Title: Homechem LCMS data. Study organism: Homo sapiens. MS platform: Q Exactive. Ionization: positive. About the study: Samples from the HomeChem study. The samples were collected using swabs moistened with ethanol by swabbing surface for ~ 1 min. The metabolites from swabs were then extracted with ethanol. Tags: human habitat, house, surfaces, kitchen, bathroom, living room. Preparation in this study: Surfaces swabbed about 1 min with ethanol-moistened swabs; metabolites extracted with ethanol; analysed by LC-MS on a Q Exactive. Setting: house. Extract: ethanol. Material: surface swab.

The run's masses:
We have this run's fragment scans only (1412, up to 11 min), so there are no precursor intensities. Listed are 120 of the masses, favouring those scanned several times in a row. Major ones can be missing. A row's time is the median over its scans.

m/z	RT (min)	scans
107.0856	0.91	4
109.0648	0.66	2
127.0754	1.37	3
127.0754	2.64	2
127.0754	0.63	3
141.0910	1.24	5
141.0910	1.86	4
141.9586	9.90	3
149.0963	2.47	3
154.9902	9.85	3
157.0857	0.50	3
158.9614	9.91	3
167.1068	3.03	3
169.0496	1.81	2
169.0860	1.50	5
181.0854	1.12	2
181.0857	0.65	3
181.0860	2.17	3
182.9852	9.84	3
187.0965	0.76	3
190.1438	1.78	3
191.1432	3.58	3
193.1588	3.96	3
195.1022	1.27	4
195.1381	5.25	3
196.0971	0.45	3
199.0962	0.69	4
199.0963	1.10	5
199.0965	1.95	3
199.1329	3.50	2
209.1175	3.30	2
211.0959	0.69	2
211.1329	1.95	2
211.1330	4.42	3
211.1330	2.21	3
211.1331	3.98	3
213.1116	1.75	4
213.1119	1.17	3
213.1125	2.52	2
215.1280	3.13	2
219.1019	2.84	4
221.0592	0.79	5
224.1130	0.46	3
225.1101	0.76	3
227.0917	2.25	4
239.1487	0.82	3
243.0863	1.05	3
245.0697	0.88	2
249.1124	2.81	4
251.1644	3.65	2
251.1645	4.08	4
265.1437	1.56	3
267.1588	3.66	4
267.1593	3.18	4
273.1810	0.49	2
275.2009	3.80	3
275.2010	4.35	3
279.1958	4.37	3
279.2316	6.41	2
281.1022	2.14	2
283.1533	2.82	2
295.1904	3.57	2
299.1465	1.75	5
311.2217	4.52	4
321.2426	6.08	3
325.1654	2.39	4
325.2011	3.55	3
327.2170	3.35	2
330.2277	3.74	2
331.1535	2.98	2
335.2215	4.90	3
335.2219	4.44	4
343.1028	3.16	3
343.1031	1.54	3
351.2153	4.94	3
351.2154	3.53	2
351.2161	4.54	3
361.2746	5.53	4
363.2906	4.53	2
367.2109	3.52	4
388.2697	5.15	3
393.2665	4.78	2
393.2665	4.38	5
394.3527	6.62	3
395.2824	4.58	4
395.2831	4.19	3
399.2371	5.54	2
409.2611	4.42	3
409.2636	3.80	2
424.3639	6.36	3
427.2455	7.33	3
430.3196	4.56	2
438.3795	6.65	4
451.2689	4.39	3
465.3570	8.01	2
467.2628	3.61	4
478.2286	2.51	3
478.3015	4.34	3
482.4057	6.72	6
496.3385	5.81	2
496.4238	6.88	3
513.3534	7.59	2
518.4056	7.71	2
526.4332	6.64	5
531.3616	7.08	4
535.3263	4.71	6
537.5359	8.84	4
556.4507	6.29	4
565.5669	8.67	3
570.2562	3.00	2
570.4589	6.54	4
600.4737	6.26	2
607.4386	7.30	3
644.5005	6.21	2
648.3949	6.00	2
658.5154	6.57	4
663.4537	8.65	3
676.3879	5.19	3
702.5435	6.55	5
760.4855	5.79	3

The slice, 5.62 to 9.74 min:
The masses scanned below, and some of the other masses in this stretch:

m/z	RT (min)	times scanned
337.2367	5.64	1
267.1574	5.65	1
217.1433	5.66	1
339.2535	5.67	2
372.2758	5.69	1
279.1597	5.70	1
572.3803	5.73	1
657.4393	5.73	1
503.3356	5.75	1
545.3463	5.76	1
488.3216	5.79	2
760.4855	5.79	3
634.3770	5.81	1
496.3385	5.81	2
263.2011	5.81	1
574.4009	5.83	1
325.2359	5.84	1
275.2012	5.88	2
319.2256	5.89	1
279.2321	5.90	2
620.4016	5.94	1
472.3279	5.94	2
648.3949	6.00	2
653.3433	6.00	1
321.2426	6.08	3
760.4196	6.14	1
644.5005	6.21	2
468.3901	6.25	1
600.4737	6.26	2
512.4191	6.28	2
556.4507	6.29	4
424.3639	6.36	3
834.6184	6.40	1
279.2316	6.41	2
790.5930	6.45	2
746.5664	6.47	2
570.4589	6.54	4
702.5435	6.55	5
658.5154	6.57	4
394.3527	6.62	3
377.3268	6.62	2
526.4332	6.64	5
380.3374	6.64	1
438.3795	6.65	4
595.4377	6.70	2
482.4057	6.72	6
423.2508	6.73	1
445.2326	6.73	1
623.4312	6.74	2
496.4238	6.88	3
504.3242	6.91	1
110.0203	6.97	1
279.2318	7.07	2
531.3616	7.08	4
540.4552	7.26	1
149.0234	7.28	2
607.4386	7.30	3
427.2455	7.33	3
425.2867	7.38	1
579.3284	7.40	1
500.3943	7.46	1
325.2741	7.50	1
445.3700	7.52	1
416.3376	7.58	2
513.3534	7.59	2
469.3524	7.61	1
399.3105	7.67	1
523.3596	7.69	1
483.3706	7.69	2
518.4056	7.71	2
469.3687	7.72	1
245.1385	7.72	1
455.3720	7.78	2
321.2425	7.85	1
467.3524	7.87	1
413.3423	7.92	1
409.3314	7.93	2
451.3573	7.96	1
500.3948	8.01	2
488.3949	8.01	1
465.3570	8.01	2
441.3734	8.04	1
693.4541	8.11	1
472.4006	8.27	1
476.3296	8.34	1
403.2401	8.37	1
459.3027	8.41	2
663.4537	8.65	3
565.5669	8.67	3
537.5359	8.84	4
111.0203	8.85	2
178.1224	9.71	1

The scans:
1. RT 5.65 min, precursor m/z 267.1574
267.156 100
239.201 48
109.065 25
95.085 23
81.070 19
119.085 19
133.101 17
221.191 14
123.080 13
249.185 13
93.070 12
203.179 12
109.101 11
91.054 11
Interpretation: Ion formula probably C13H24NaO4+. Confidence 0.88. Likely class: Fatty Acyls. Another ion of the same compound would help confirm this.
Annotated peaks: 267.156 C13H24NaO4+ (precursor) | 119.085 C9H11+ | 109.101 C8H13+ (loss of C5H11NaO4) | 109.065 C7H9O+ | 95.085 C7H11+ (loss of C6H13NaO4) | 93.070 C7H9+ | 91.054 C7H7+ | 81.070 C6H9+ (loss of C7H15NaO4)

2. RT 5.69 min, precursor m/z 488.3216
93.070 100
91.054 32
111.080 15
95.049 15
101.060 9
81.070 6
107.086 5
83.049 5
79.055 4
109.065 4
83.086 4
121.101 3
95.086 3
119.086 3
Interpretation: Candidate ion formulas, none certain: C25H46NO8+ 0.78. Under C25H46NO8+: peaks explained: 111.080 C7H11O+, 107.086 C8H11+, 101.060 C5H9O2+, 95.049 C6H7O+, 93.070 C7H9+, 91.054 C7H7+, 83.049 C5H7O+, 81.070 C6H9+, 79.055 C6H7+.

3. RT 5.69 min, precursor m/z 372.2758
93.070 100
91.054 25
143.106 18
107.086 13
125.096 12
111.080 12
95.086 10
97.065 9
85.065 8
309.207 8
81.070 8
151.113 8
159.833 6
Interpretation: Ion formula probably C20H38NO5+. This scan alone may not settle the call. Confidence 0.71.
Annotated peaks: 309.207 C18H29O4+ | 151.113 C10H15O+ | 143.106 C8H15O2+ | 111.080 C7H11O+ | 107.086 C8H11+ | 97.065 C6H9O+ | 95.086 C7H11+ | 93.070 C7H9+ | 91.054 C7H7+ | 85.065 C5H9O+ | 81.070 C6H9+

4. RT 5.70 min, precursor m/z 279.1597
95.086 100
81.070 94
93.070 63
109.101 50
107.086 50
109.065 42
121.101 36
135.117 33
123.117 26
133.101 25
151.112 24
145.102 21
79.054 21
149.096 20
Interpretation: Likely formula C16H22O4 ([M+H]+, ion C16H23O4+). Confidence 0.84.
Annotated peaks: 151.112 C10H15O+ (loss of C6H8O3) | 149.096 C10H13O+ (loss of C6H10O3) | 145.102 C11H13+ (loss of C5H10O4) | 135.117 C10H15+ (loss of C6H8O4) | 123.117 C9H15+ (loss of C7H8O4) | 109.101 C8H13+ (loss of C8H10O4) | 109.065 C7H9O+ (loss of C9H14O3) | 107.086 C8H11+ (loss of C8H12O4) | 95.086 C7H11+ (loss of C9H12O4) | 93.070 C7H9+ (loss of C9H14O4) | 81.070 C6H9+ (loss of C10H14O4) | 79.054 C6H7+

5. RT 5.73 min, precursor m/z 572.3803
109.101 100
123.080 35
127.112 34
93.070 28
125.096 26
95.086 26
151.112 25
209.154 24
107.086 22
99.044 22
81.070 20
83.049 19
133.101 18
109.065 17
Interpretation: Candidate ion formulas, none certain: C30H54NO9+ 0.77. Under C30H54NO9+: assigned product ions: 209.154 C13H21O2+, 151.112 C10H15O+, 127.112 C8H15O+, 109.101 C8H13+, 109.065 C7H9O+, 107.086 C8H11+, 99.044 C5H7O2+, 95.086 C7H11+, 93.070 C7H9+, 83.049 C5H7O+, 81.070 C6H9+.

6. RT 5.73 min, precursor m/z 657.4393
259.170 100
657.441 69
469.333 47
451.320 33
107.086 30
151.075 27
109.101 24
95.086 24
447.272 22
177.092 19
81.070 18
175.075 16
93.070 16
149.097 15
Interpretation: By mass alone: 149.097 C10H13O+, 109.101 C8H13+, 107.086 C8H11+, 95.086 C7H11+, 93.070 C7H9+, 81.070 C6H9+.

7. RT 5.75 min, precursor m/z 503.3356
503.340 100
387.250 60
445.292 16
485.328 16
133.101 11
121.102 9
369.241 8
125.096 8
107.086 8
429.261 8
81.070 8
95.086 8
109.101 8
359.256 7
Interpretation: Ion formula probably C30H47O6+. This scan alone may not settle the call.

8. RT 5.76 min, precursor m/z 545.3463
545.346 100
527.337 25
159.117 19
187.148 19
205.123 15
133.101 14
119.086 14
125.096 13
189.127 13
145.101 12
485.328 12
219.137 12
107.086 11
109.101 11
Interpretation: Likely formula C30H50O7 ([M+Na]+, ion C30H50NaO7+). Confidence 0.91.
Annotated peaks: 545.346 C30H50NaO7+ (precursor) | 485.328 C30H45O5+ | 219.137 C14H19O2+ | 205.123 C13H17O2+ | 189.127 C13H17O+ | 187.148 C14H19+ | 159.117 C12H15+ | 145.101 C11H13+ | 119.086 C9H11+ | 109.101 C8H13+ | 107.086 C8H11+

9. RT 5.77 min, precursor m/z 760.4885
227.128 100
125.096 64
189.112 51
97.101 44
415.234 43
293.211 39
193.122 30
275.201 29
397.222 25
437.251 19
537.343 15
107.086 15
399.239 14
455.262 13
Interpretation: Likely formula C39H66O13 ([M+NH4]+, ion C39H70NO13+). Confidence 0.87.
Annotated peaks: 537.343 C30H49O8+ | 415.234 C21H35O8+ | 399.239 C21H35O7+ | 397.222 C21H33O7+ | 293.211 C18H29O3+ | 275.201 C18H27O2+ | 227.128 C12H19O4+ | 193.122 C12H17O2+ | 189.112 C9H17O4+ | 107.086 C8H11+ | 97.101 C7H13+

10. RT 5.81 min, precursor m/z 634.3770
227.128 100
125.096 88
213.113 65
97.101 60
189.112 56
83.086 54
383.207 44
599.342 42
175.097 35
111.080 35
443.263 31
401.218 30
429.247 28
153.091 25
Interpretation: Likely formula C31H52O12 ([M+NH4]+, ion C31H56NO12+). Confidence 0.88.
Annotated peaks: 599.342 C31H51O11+ (loss of H2O + NH3) | 443.263 C23H39O8+ (loss of C8H17NO4) | 401.218 C20H33O8+ | 383.207 C20H31O7+ | 227.128 C12H19O4+ | 213.113 C11H17O4+ | 189.112 C9H17O4+ | 175.097 C8H15O4+ | 153.091 C9H13O2+ | 111.080 C7H11O+ | 97.101 C7H13+ | 83.086 C6H11+

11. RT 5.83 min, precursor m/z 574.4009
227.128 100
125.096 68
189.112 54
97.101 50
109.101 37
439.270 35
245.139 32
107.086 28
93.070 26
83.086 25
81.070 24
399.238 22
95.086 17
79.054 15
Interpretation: By mass alone: 109.101 C8H13+, 107.086 C8H11+, 97.101 C7H13+, 95.086 C7H11+, 93.070 C7H9+, 83.086 C6H11+, 81.070 C6H9+, 79.054 C6H7+.

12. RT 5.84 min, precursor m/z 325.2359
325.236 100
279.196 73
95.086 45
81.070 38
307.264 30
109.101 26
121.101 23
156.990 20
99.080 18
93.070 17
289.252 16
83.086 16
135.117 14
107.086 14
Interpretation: A weak lead: FA 17:3;O2 ethyl ester, C19H32O4, [M+H]+. Confidence 0.56.
Annotated peaks: 325.236 C19H33O4+ (precursor) | 279.196 C17H27O3+ (loss of C2H6O) | 135.117 C10H15+ (loss of C9H18O4) | 109.101 C8H13+ | 107.086 C8H11+ | 99.080 C6H11O+ | 95.086 C7H11+ | 93.070 C7H9+ | 83.086 C6H11+ | 81.070 C6H9+

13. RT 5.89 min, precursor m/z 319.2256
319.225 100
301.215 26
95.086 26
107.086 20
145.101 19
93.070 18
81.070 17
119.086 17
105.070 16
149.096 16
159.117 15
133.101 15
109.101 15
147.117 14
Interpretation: Mass differences fit H2O to 301.215. By mass alone: 159.117 C12H15+, 149.096 C10H13O+, 147.117 C11H15+, 145.101 C11H13+, 119.086 C9H11+, 109.101 C8H13+, 107.086 C8H11+, 105.070 C8H9+, 95.086 C7H11+, 93.070 C7H9+, 81.070 C6H9+. Candidate ion formulas, none certain: C18H32NaO3+ 0.09.

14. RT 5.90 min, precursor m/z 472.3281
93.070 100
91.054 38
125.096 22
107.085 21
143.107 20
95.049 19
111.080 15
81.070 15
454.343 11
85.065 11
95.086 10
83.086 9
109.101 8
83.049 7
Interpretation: Ion formula probably C25H46NO7+. Confidence 0.62.
Annotated peaks: 143.107 C8H15O2+ | 111.080 C7H11O+ | 109.101 C8H13+ | 107.085 C8H11+ | 95.086 C7H11+ | 95.049 C6H7O+ | 93.070 C7H9+ | 91.054 C7H7+ | 85.065 C5H9O+ | 83.086 C6H11+ | 83.049 C5H7O+ | 81.070 C6H9+

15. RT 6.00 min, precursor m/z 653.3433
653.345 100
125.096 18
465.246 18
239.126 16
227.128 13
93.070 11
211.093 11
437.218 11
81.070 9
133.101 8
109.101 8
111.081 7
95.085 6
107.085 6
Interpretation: By mass alone: 111.081 C7H11O+, 109.101 C8H13+, 107.085 C8H11+, 95.085 C7H11+, 93.070 C7H9+, 81.070 C6H9+.

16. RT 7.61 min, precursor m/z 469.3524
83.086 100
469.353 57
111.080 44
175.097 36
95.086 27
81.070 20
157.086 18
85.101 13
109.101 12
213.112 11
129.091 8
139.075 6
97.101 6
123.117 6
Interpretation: Ion formula probably C27H49O6+. Confidence 0.88.
Annotated peaks: 469.353 C27H49O6+ (precursor) | 213.112 C11H17O4+ | 175.097 C8H15O4+ | 157.086 C8H13O3+ | 139.075 C8H11O2+ | 129.091 C7H13O2+ | 123.117 C9H15+ | 111.080 C7H11O+ | 109.101 C8H13+ | 97.101 C7H13+ | 95.086 C7H11+ | 85.101 C6H13+ | 83.086 C6H11+ | 81.070 C6H9+

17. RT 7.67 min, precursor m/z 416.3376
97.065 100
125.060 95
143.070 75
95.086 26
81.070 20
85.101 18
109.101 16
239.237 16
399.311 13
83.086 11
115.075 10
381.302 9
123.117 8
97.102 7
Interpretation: The ion is C23H46NO5+. Confidence 1.00. Likely class: Fatty Acyls.
Annotated peaks: 399.311 C23H43O5+ (loss of NH3) | 239.237 C16H31O+ (loss of C7H15NO4) | 143.070 C7H11O3+ | 125.060 C7H9O2+ | 123.117 C9H15+ | 115.075 C6H11O2+ | 109.101 C8H13+ | 97.102 C7H13+ | 97.065 C6H9O+ | 95.086 C7H11+ | 85.101 C6H13+ | 83.086 C6H11+ | 81.070 C6H9+

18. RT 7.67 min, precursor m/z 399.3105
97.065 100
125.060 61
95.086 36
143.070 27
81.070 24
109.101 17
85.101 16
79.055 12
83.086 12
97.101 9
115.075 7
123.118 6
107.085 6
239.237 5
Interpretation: Ion formula probably C23H43O5+. Confidence 0.65.
Annotated peaks: 239.237 C16H31O+ (loss of C7H12O4) | 143.070 C7H11O3+ | 125.060 C7H9O2+ | 123.118 C9H15+ | 115.075 C6H11O2+ | 109.101 C8H13+ | 107.085 C8H11+ | 97.101 C7H13+ | 97.065 C6H9O+ | 95.086 C7H11+ | 85.101 C6H13+ | 83.086 C6H11+ | 81.070 C6H9+ | 79.055 C6H7+

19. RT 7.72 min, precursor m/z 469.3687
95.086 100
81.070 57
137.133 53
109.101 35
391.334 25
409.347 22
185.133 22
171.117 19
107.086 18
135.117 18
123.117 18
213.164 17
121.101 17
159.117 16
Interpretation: The ion is C31H49O3+. Confidence 1.00.
Annotated peaks: 409.347 C29H45O+ (loss of C2H4O2) | 213.164 C16H21+ | 185.133 C14H17+ | 171.117 C13H15+ | 159.117 C12H15+ | 137.133 C10H17+ | 135.117 C10H15+ | 123.117 C9H15+ | 109.101 C8H13+ | 107.086 C8H11+ | 95.086 C7H11+ | 81.070 C6H9+

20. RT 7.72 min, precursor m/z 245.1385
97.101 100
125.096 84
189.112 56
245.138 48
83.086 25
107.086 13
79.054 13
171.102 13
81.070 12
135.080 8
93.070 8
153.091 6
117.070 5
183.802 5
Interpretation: The ion is C12H21O5+. Confidence 0.99.
Annotated peaks: 245.138 C12H21O5+ (precursor) | 189.112 C9H17O4+ (loss of C3H4O) | 171.102 C9H15O3+ (loss of C3H6O2) | 153.091 C9H13O2+ (loss of C3H8O3) | 117.070 C9H9+ | 107.086 C8H11+ (loss of C4H10O5) | 97.101 C7H13+ (loss of C5H8O5) | 93.070 C7H9+ (loss of C5H12O5) | 83.086 C6H11+ (loss of C6H10O5) | 81.070 C6H9+ (loss of C6H12O5) | 79.054 C6H7+ (loss of C6H14O5)

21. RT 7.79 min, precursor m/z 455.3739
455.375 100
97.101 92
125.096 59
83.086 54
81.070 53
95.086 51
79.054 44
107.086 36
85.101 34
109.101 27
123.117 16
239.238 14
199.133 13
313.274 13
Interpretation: Ion formula probably C27H51O5+. Another ion of the same compound would help confirm this. Confidence 0.73.
Annotated peaks: 455.375 C27H51O5+ (precursor) | 313.274 C19H37O3+ (loss of C8H14O2) | 199.133 C11H19O3+ | 123.117 C9H15+ | 109.101 C8H13+ | 107.086 C8H11+ | 97.101 C7H13+ | 95.086 C7H11+ | 85.101 C6H13+ | 83.086 C6H11+ | 81.070 C6H9+ | 79.054 C6H7+

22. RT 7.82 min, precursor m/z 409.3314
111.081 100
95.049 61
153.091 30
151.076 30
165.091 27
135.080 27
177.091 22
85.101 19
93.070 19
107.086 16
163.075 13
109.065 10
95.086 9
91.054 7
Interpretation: The ion is C25H45O4+. Confidence 0.95.
Annotated peaks: 177.091 C11H13O2+ | 165.091 C10H13O2+ | 163.075 C10H11O2+ | 153.091 C9H13O2+ | 151.076 C9H11O2+ | 111.081 C7H11O+ | 109.065 C7H9O+ | 107.086 C8H11+ | 95.086 C7H11+ | 95.049 C6H7O+ | 93.070 C7H9+ | 91.054 C7H7+ | 85.101 C6H13+

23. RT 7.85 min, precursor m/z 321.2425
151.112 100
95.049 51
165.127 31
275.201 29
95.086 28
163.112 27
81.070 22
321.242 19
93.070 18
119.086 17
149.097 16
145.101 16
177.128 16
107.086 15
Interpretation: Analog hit: FA 18:3;O2 | [M+H-H2O]+ | delta +28.0313 | +C2H4. (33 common, 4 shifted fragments) Ion formula C20H33O3+. Likely change: C2H4 more (chain two carbons longer, or two methyls). The formula is firmer than the structure.
Annotated peaks: 321.242 C20H33O3+ (precursor) | 275.201 C18H27O2+ (loss of C2H6O) | 177.128 C12H17O+ (loss of C8H16O2) | 165.127 C11H17O+ (loss of C9H16O2) | 163.112 C11H15O+ (loss of C9H18O2) | 151.112 C10H15O+ (loss of C10H18O2) | 149.097 C10H13O+ (loss of C10H20O2) | 145.101 C11H13+ (loss of C9H20O3) | 119.086 C9H11+ | 107.086 C8H11+ | 95.086 C7H11+ | 95.049 C6H7O+ | 93.070 C7H9+ | 81.070 C6H9+

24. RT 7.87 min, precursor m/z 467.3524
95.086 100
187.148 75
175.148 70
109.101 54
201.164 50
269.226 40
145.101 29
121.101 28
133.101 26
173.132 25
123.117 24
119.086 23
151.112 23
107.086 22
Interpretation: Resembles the [M+H-H2O]+ spectrum of methyl betulonate (C=C(C)C1CCC2(C(=O)OC)CCC3(C)C(CCC4C5(C)CCC(=O)C(C)(C)C5CCC43C)C12, m/z 451.3571); the precursor differs by +O. (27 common, 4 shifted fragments) That gives C31H47O3+. Treat the relationship as a lead only.
Annotated peaks: 201.164 C15H21+ | 187.148 C14H19+ | 175.148 C13H19+ | 173.132 C13H17+ | 151.112 C10H15O+ | 145.101 C11H13+ | 123.117 C9H15+ | 119.086 C9H11+ | 109.101 C8H13+ | 107.086 C8H11+ | 95.086 C7H11+

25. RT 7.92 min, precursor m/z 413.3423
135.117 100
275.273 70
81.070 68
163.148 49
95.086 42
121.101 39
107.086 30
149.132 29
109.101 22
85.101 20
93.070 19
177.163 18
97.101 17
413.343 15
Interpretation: The ion is C28H45O2+. Confidence 0.96.
Annotated peaks: 413.343 C28H45O2+ (precursor) | 275.273 C20H35+ (loss of C8H10O2) | 177.163 C13H21+ | 163.148 C12H19+ | 149.132 C11H17+ | 135.117 C10H15+ | 109.101 C8H13+ | 107.086 C8H11+ | 97.101 C7H13+ | 95.086 C7H11+ | 93.070 C7H9+ | 85.101 C6H13+ | 81.070 C6H9+

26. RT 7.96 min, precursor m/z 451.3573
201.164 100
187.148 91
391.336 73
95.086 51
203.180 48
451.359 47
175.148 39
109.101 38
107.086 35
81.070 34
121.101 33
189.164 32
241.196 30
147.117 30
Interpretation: [M+H-H2O]+ of methyl betulonate (C31H48O3); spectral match. C1CC(=O)C(C)(C)C2CCC3(C)C(CCC4C5C(C(=C)C)CCC5(C(=O)OC)CCC43C)C12C. Compound class: Lipids and lipid-like molecules > Prenol lipids.
Annotated peaks: 451.359 C31H47O2+ (precursor) | 391.336 C29H43+ (loss of C2H4O2) | 241.196 C18H25+ | 203.180 C15H23+ | 201.164 C15H21+ | 189.164 C14H21+ | 187.148 C14H19+ | 175.148 C13H19+ | 147.117 C11H15+ | 109.101 C8H13+ | 107.086 C8H11+ | 95.086 C7H11+ | 81.070 C6H9+

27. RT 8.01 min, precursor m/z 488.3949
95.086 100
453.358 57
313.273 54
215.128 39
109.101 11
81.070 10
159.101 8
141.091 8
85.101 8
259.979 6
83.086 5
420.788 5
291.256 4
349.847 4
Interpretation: The ion is C27H54NO6+. Confidence 0.99. Likely class: Glycerolipids.
Annotated peaks: 453.358 C27H49O5+ (loss of H2O + NH3) | 313.273 C19H37O3+ (loss of C8H17NO3) | 215.128 C11H19O4+ | 159.101 C8H15O3+ | 141.091 C8H13O2+ | 109.101 C8H13+ | 95.086 C7H11+ | 85.101 C6H13+ | 83.086 C6H11+ | 81.070 C6H9+

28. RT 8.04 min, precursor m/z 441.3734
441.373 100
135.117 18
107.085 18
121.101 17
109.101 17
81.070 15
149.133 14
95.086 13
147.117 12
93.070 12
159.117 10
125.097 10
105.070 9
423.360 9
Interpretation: The ion is C30H49O2+. Confidence 1.00. Likely class: Prenol lipids.
Annotated peaks: 441.373 C30H49O2+ (precursor) | 159.117 C12H15+ | 149.133 C11H17+ | 147.117 C11H15+ | 135.117 C10H15+ | 109.101 C8H13+ | 107.085 C8H11+ | 105.070 C8H9+ | 95.086 C7H11+ | 93.070 C7H9+ | 81.070 C6H9+

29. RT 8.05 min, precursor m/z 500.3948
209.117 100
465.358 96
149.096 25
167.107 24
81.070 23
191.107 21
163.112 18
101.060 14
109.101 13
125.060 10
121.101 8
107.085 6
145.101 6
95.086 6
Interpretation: The ion is C28H54NO6+. Confidence 1.00.
Annotated peaks: 465.358 C28H49O5+ (loss of H2O + NH3) | 209.117 C12H17O3+ | 191.107 C12H15O2+ | 167.107 C10H15O2+ | 163.112 C11H15O+ | 149.096 C10H13O+ | 145.101 C11H13+ | 125.060 C7H9O2+ | 109.101 C8H13+ | 107.085 C8H11+ | 101.060 C5H9O2+ | 95.086 C7H11+ | 81.070 C6H9+

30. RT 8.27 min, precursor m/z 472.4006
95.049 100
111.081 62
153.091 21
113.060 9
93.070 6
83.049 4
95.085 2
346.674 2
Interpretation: Formula only (level 4): ion C27H54NO5+; adduct uncertain.
Annotated peaks: 153.091 C9H13O2+ | 113.060 C6H9O2+ | 111.081 C7H11O+ | 95.049 C6H7O+ | 93.070 C7H9+ | 83.049 C5H7O+

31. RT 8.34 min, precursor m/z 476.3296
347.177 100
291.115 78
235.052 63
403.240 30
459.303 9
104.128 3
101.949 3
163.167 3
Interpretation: [M+NH4]+ of C28H43O3P; best candidate, uncertain: bis(2,4-ditert-butylphenyl) hydrogen phosphite, CC(C)(C)c1ccc(OP(O)Oc2ccc(C(C)(C)C)cc2C(C)(C)C)c(C(C)(C)C)c1. Confidence 0.56. Likely class: Benzene and substituted derivatives.
Candidates for C28H43O3P [M+NH4]+, with the chance of each: bis(2,4-ditert-butylphenyl) hydrogen phosphite, CC(C)(C)c1ccc(OP(O)Oc2ccc(C(C)(C)C)cc2C(C)(C)C)c(C(C)(C)C)c1 (56%) | none of these (44%)
Annotated peaks: 459.303 C28H44O3P+ (loss of NH3) | 403.240 C24H36O3P+ (loss of C4H11N) | 347.177 C20H28O3P+ (loss of C8H19N) | 291.115 C16H20O3P+ (loss of C12H27N) | 235.052 C12H12O3P+

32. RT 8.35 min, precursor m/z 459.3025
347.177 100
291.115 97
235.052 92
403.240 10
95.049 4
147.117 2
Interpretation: Appears at about the same time as scan 31, and together they fit one molecule, C28H43O3P, as [M+NH4]+ there and [M+H]+ here. That would make the ion C28H44O3P+.
Candidates for C28H43O3P [M+H]+, with the chance of each: bis(2,4-ditert-butylphenyl) hydrogen phosphite, CC(C)(C)c1ccc(OP(O)Oc2ccc(C(C)(C)C)cc2C(C)(C)C)c(C(C)(C)C)c1 (49%) | bis(3,5-ditert-butylphenyl) hydrogen phosphite, CC(C)(C)c1cc(OP(O)Oc2cc(C(C)(C)C)cc(C(C)(C)C)c2)cc(C(C)(C)C)c1 (3%) | bis(3,4-ditert-butylphenyl) hydrogen phosphite, CC(C)(C)c1ccc(OP(O)Oc2ccc(C(C)(C)C)c(C(C)(C)C)c2)cc1C(C)(C)C (3%) | none of these (45%)
Annotated peaks: 403.240 C24H36O3P+ (loss of C4H8) | 347.177 C20H28O3P+ (loss of C8H16) | 291.115 C16H20O3P+ (loss of C12H24) | 235.052 C12H12O3P+

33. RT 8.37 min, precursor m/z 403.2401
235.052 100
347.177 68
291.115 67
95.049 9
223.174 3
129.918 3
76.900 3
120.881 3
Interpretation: Likely formula C24H35O3P ([M+H]+, ion C24H36O3P+). Confidence 0.96. Likely class: Benzene and substituted derivatives.
Candidates for C24H35O3P [M+H]+, with the chance of each: CC(C)(C)c1ccc(OP(O)Oc2ccc(C(C)(C)C)cc2C(C)(C)C)cc1 (12%) | CC(C)(C)c1ccc(OP(O)Oc2ccccc2C(C)(C)C)c(C(C)(C)C)c1 (9%) | CCCCOP(Oc1ccc(C(C)(C)C)cc1)Oc1ccc(C(C)(C)C)cc1 (in silico) (4%) | none of these (75%)
Annotated peaks: 347.177 C20H28O3P+ (loss of C4H8) | 291.115 C16H20O3P+ (loss of C8H16) | 235.052 C12H12O3P+ (loss of C12H24)

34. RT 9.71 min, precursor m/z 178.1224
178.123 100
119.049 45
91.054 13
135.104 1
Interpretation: The ion is C11H16NO+. Confidence 0.96.
Annotated peaks: 178.123 C11H16NO+ (precursor) | 119.049 C8H7O+ (loss of C3H9N) | 91.054 C7H7+ (loss of C4H9NO)

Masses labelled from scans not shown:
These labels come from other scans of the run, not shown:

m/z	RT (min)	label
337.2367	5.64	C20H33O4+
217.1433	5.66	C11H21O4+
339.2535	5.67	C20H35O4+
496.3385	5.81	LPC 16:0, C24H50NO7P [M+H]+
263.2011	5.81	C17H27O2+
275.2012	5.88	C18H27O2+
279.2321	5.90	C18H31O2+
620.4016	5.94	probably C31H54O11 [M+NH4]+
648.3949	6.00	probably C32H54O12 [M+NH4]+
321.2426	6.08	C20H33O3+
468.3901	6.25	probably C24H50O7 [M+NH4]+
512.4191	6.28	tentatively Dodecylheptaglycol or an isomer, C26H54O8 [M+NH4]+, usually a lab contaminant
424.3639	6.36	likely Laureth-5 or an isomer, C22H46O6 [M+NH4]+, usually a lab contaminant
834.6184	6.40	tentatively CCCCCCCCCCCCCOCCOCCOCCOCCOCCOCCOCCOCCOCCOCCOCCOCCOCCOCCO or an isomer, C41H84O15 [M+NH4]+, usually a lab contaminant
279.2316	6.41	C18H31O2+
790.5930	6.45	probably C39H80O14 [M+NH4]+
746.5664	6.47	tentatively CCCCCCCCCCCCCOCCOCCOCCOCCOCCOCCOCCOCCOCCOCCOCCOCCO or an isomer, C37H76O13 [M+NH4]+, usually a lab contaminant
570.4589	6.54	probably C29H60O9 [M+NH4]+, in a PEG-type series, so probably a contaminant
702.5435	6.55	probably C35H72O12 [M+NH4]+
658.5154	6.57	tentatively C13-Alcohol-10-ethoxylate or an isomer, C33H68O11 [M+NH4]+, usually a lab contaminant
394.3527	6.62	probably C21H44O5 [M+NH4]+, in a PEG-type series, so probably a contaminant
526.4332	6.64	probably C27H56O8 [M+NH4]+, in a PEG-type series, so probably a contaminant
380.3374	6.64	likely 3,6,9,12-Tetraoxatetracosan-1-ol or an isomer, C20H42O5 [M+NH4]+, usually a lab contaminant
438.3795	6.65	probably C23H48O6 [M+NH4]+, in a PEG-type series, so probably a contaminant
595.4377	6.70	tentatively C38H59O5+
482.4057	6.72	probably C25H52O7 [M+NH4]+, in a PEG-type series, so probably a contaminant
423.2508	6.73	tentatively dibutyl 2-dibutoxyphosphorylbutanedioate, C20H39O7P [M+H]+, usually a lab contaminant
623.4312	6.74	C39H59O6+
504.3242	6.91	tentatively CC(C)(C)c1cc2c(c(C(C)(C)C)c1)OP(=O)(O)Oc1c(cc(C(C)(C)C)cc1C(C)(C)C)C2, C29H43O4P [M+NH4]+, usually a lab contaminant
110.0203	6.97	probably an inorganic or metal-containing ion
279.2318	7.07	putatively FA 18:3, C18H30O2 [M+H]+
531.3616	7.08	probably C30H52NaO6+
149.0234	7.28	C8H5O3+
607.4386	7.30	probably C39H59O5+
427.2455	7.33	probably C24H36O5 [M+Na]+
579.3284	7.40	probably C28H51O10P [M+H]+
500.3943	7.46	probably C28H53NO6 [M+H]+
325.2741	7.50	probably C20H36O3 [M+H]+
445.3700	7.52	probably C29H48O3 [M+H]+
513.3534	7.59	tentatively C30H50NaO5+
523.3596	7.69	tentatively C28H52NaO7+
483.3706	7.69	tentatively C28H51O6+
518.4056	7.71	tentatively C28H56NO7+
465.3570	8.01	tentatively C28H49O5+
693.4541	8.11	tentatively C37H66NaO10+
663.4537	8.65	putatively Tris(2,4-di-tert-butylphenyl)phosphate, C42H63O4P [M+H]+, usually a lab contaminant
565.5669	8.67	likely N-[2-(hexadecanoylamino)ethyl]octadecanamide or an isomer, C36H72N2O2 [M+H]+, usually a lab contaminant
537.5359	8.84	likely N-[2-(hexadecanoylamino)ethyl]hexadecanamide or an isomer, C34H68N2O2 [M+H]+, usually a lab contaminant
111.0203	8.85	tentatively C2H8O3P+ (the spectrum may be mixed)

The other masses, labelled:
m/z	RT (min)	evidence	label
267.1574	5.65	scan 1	tentatively C13H24NaO4+
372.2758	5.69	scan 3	tentatively C20H38NO5+
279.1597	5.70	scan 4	probably C16H22O4 [M+H]+
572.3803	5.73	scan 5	no label
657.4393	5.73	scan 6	no label
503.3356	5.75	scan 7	tentatively C30H47O6+
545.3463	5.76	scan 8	probably C30H50O7 [M+Na]+
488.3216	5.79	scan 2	no label
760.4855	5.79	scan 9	probably C39H66O13 [M+NH4]+
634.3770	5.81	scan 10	probably C31H52O12 [M+NH4]+
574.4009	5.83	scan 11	no label
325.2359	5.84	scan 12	tentatively FA 17:3;O2 ethyl ester, C19H32O4 [M+H]+
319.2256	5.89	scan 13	no label
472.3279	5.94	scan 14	tentatively C25H46NO7+
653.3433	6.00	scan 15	no label
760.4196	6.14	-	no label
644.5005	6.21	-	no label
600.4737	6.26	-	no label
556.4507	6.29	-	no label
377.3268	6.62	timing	probably [M+H]+ of the molecule that gives 394.3527 (C21H44O5), in a PEG-type series, so probably a contaminant
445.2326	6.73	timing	probably [M+Na]+ of the molecule that gives 423.2508 (tentatively dibutyl 2-dibutoxyphosphorylbutanedioate), usually a lab contaminant
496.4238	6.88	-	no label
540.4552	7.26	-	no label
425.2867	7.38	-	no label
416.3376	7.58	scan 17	C23H46NO5+
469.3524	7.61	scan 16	tentatively C27H49O6+
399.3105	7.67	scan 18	tentatively C23H43O5+
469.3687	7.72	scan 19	C31H49O3+
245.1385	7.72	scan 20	C12H21O5+
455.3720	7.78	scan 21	tentatively C27H51O5+
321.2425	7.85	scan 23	C20H33O3+
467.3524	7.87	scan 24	C31H47O3+
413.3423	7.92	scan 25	C28H45O2+
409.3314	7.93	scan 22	C25H45O4+
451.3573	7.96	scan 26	putatively methyl betulonate, C31H48O3 [M+H-H2O]+
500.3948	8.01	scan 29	C28H54NO6+
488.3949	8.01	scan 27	C27H54NO6+
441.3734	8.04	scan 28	C30H49O2+
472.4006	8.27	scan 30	C27H54NO5+
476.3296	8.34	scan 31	tentatively bis(2,4-ditert-butylphenyl) hydrogen phosphite, C28H43O3P [M+NH4]+, usually a lab contaminant
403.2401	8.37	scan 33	probably C24H35O3P [M+H]+
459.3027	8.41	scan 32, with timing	probably [M+H]+ of the molecule that gives 476.3296 (C28H43O3P), usually a lab contaminant
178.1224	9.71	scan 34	C11H16NO+

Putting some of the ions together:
- At 6.62 min, 2 masses probably come from one molecule, C21H44O5, in a PEG-type series, so probably a contaminant: 394.3527 [M+NH4]+ and 377.3268 [M+H]+.
- At 6.73 min, 2 masses probably come from one molecule, tentatively dibutyl 2-dibutoxyphosphorylbutanedioate (C20H39O7P), usually a lab contaminant: 423.2508 [M+H]+ and 445.2326 [M+Na]+.
- At 8.34 min, 2 masses probably come from one molecule, tentatively bis(2,4-ditert-butylphenyl) hydrogen phosphite (C28H43O3P), usually a lab contaminant: 476.3296 [M+NH4]+ and 459.3027 [M+H]+.